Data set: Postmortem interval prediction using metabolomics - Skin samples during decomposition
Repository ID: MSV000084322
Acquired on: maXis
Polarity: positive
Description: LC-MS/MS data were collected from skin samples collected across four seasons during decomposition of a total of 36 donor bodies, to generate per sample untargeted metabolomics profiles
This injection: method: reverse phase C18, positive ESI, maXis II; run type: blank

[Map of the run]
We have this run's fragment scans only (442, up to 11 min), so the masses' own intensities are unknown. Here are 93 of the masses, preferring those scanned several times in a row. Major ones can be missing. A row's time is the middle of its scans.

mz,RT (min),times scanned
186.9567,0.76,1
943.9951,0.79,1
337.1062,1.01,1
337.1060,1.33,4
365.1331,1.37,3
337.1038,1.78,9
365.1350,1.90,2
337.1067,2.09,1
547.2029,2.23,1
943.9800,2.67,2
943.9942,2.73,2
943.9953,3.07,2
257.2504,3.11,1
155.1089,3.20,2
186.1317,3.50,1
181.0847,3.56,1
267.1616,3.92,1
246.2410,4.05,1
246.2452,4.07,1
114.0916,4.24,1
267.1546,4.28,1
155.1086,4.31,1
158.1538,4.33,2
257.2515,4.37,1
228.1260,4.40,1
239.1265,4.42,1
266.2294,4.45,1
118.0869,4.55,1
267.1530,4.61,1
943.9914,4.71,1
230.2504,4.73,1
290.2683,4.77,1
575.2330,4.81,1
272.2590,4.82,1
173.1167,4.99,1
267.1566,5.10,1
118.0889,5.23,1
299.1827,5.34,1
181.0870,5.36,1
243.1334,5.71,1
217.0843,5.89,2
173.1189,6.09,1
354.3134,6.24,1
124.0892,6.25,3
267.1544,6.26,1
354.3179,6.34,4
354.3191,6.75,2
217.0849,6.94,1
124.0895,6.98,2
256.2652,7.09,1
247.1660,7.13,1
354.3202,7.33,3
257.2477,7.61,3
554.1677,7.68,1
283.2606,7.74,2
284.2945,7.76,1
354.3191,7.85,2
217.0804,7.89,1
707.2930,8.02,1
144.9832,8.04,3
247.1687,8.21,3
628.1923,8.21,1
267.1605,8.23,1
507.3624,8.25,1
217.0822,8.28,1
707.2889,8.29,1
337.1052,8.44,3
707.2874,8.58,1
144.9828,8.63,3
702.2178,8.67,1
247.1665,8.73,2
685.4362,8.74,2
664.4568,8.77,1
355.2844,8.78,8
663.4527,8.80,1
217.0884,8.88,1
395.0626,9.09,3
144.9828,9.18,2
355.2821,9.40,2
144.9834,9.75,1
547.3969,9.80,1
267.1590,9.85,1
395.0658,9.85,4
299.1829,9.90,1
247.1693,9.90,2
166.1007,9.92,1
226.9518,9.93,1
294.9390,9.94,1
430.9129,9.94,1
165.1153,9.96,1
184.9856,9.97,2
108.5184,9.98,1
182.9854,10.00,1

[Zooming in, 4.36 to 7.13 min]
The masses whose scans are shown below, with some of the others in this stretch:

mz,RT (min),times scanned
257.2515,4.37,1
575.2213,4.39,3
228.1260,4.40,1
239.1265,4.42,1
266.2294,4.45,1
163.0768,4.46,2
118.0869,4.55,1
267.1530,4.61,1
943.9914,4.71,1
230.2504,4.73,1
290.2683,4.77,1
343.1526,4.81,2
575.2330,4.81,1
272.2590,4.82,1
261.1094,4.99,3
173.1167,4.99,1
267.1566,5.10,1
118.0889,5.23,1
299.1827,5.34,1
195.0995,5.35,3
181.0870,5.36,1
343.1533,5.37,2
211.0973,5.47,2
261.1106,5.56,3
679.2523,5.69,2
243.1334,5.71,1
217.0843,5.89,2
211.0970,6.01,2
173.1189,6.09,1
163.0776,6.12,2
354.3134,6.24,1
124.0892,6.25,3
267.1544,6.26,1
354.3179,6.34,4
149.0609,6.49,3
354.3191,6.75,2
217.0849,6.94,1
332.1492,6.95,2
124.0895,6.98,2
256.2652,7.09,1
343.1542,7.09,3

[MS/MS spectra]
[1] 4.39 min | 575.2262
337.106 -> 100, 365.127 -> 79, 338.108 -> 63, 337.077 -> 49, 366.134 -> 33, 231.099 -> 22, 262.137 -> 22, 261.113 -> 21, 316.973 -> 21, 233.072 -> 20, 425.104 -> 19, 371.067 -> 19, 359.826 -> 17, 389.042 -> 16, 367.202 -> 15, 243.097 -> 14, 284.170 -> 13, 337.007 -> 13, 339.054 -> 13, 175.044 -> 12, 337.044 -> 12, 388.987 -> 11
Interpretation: C31H36NaO9+; most likely C31H36O9 as [M+Na]+. No structure assigned. A better scan would help confirm this. (p = 0.72).
Peaks: 231.099 C12H16NaO3+; 243.097 C13H16NaO3+; 339.054 C18H11O7+; 365.127 C18H21O8+

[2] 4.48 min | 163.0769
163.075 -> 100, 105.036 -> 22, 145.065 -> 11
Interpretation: The ion is C10H11O2+. A better scan would help confirm this.

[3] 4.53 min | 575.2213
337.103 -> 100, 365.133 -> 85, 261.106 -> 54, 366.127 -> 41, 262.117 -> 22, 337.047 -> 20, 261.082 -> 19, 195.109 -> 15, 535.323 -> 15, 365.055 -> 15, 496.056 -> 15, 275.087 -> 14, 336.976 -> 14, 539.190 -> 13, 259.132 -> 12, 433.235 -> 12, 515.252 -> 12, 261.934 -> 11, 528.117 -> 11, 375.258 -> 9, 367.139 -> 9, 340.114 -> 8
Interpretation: C31H36NaO9+; most likely C31H36O9 as [M+Na]+. No structure assigned. A better scan would help confirm this. (p = 0.73).
Peaks: 337.103 C18H18NaO5+; 365.133 C20H22NaO5+

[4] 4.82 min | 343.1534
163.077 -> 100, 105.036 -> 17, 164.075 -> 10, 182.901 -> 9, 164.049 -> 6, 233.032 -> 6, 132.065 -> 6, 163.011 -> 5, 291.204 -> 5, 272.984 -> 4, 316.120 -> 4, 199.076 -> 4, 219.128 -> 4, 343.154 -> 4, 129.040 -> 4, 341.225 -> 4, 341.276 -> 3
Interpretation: Tentatively Di(propylene glycol) dibenzoate, CC(COCC(C)OC(=O)c1ccccc1)OC(=O)c1ccccc1 (C20H22O5, [M+H]+). A better scan would help confirm this. (p = 0.59).
Peaks: 163.077 C10H11O2+; 199.076 C13H11O2+; 343.154 precursor
Possible structures for C20H22O5 [M+H]+ (probability): Di(propylene glycol) dibenzoate, CC(COCC(C)OC(=O)c1ccccc1)OC(=O)c1ccccc1, p=0.59; 2-(2-benzoyloxypropoxy)propyl benzoate, CC(COC(=O)c1ccccc1)OCC(C)OC(=O)c1ccccc1, p=0.07; 3-(3-benzoyloxypropoxy)propyl benzoate, O=C(OCCCOCCCOC(=O)c1ccccc1)c1ccccc1, p=0.05; other, p=0.29

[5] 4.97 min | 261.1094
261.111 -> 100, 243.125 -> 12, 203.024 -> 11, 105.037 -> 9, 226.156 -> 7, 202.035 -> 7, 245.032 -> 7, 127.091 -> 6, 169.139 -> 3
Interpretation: The ion is C13H18NaO4+. This ion alone may not settle the call.

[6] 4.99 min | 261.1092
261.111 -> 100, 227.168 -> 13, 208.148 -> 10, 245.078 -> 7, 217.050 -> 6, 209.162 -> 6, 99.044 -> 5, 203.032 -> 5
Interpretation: Tentative composition C13H18NaO4+. This ion alone may not settle the call.

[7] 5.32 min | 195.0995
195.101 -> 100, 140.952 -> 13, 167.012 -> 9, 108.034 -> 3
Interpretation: Tentative composition C11H15O3+. A better scan would help confirm this.

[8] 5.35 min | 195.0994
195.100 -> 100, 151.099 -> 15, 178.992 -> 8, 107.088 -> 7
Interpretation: Tentative composition C11H15O3+. A better scan would help confirm this.

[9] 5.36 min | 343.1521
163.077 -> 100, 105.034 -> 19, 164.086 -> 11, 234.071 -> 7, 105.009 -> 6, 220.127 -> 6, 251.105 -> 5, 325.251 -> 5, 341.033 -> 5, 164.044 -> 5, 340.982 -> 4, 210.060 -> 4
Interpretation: Likely Di(propylene glycol) dibenzoate, CC(COCC(C)OC(=O)c1ccccc1)OC(=O)c1ccccc1 or a close isomer (C20H22O5, [M+H]+). A better scan would help confirm this. (p = 0.70).
Peaks: 105.034 C7H5O+; 163.077 C10H11O2+; 251.105 C17H15O2+
Possible structures for C20H22O5 [M+H]+ (probability): Di(propylene glycol) dibenzoate, CC(COCC(C)OC(=O)c1ccccc1)OC(=O)c1ccccc1, p=0.47; 2-(2-benzoyloxypropoxy)propyl benzoate, CC(COC(=O)c1ccccc1)OCC(C)OC(=O)c1ccccc1, p=0.07; 3-(3-benzoyloxypropoxy)propyl benzoate, O=C(OCCCOCCCOC(=O)c1ccccc1)c1ccccc1, p=0.06; other, p=0.40

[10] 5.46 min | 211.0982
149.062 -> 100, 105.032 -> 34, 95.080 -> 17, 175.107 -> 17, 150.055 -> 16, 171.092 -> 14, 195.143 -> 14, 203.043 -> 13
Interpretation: Tentative composition C11H15O4+. A better scan would help confirm this. Much of the strong signal is not assigned to this ion.

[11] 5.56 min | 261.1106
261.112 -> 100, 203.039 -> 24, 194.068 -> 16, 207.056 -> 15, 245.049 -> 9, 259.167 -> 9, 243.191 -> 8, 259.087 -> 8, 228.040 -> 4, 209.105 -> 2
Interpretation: Tentative composition C13H18NaO4+. This ion alone may not settle the call.

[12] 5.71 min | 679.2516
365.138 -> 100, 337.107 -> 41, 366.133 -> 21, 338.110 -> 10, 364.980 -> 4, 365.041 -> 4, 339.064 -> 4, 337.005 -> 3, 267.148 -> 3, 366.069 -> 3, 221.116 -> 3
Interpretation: Tentatively 2-(2-benzoyloxyethoxy)ethyl 4-methylbenzoate, Cc1ccc(C(=O)OCCOCCOC(=O)c2ccccc2)cc1 (C19H20O5, [2M+Na]+). This ion alone may not settle the call. (p = 0.52)

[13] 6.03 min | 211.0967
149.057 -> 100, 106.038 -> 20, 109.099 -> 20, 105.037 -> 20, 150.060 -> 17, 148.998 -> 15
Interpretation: The ion is C11H15O4+. A better scan would help confirm this. Much of the strong signal is not assigned to this ion.

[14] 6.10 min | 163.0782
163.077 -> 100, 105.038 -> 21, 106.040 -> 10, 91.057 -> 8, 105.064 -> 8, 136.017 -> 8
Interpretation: Tentative composition C7H15O2S+. (p = 0.61).
Peaks: 91.057 C4H11S+; 105.038 C4H9OS+; 163.077 precursor

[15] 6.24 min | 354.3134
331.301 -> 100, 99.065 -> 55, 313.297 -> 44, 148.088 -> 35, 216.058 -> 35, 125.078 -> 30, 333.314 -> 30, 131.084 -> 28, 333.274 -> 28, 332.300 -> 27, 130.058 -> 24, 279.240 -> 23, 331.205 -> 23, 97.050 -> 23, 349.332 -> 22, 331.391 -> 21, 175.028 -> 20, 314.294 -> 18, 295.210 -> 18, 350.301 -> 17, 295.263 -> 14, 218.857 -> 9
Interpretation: Tentative composition C23H41NNa+. This ion alone may not settle the call. Much of the strong signal is not assigned to this ion.

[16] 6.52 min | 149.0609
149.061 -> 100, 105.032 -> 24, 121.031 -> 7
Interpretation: Tentative composition C9H9O2+. A better scan would help confirm this. (p = 0.86).
Peaks: 105.032 C7H5O+; 149.061 precursor

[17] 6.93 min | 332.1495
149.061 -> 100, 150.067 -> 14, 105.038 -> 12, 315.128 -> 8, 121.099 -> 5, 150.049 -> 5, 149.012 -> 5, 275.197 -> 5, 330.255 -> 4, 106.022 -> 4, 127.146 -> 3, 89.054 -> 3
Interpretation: The ion is C18H22NO5+. A better scan would help confirm this. (p = 0.96).
Peaks: 121.099 C9H13+; 149.061 C9H9O2+

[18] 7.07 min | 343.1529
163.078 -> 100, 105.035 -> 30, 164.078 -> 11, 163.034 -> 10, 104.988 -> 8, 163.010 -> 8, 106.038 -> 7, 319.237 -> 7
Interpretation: Tentative composition C20H23O5+. A better scan would help confirm this. Much of the strong signal is not assigned to this ion.

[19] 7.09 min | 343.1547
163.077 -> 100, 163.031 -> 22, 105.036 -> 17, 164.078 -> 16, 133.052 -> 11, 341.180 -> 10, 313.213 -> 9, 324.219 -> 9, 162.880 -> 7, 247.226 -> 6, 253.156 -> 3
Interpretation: Likely Di(propylene glycol) dibenzoate, CC(COCC(C)OC(=O)c1ccccc1)OC(=O)c1ccccc1 (C20H22O5, [M+H]+). A better scan would help confirm this. (p = 0.76).
Peaks: 163.077 C10H11O2+
Possible structures for C20H22O5 [M+H]+ (probability): Di(propylene glycol) dibenzoate, CC(COCC(C)OC(=O)c1ccccc1)OC(=O)c1ccccc1, p=0.76; 2-(2-benzoyloxypropoxy)propyl benzoate, CC(COC(=O)c1ccccc1)OCC(C)OC(=O)c1ccccc1, p=0.04; other, p=0.20

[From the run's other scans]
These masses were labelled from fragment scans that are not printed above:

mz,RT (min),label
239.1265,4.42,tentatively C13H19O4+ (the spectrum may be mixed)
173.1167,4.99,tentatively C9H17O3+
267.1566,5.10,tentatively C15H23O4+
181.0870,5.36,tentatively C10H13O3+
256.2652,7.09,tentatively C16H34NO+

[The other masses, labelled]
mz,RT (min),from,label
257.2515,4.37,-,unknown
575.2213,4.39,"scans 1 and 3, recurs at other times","probably C31H36O9 [M+Na]+ (perhaps background, or a peak's tail)"
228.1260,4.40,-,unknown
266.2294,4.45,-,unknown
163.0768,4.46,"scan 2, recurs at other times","probably C10H11O2+ (perhaps background, or a peak's tail)"
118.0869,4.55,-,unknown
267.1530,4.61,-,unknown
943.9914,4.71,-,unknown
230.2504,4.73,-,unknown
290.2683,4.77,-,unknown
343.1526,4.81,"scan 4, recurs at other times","tentatively Di(propylene glycol) dibenzoate, C20H22O5 [M+H]+, usually a lab contaminant (perhaps background, or a peak's tail)"
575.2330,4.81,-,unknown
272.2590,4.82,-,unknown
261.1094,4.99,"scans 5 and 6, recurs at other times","probably C13H18NaO4+ (perhaps background, or a peak's tail)"
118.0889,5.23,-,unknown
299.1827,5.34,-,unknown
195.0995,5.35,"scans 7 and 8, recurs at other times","tentatively C11H15O3+ (perhaps background, or a peak's tail)"
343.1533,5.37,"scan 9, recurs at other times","likely Di(propylene glycol) dibenzoate or an isomer, C20H22O5 [M+H]+, usually a lab contaminant (perhaps background, or a peak's tail)"
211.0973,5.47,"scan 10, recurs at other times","tentatively C11H15O4+ (the spectrum may be mixed) (perhaps background, or a peak's tail)"
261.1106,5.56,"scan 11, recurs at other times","tentatively C13H18NaO4+ (perhaps background, or a peak's tail)"
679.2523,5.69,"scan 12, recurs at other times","tentatively 2-(2-benzoyloxyethoxy)ethyl 4-methylbenzoate, C19H20O5 [2M+Na]+, usually a lab contaminant (perhaps background, or a peak's tail)"
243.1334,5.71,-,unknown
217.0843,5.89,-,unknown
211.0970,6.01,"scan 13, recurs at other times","probably C11H15O4+ (the spectrum may be mixed) (perhaps background, or a peak's tail)"
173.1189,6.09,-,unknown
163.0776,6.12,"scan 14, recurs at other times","tentatively C7H15O2S+ (perhaps background, or a peak's tail)"
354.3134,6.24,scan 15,tentatively C23H41NNa+ (the spectrum may be mixed)
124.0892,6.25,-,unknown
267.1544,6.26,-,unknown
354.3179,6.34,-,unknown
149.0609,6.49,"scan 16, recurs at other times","tentatively C9H9O2+ (perhaps background, or a peak's tail)"
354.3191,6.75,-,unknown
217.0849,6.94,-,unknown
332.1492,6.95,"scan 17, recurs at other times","probably C18H22NO5+ (perhaps background, or a peak's tail)"
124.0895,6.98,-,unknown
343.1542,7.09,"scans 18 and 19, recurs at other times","likely Di(propylene glycol) dibenzoate, C20H22O5 [M+H]+, usually a lab contaminant (perhaps background, or a peak's tail)"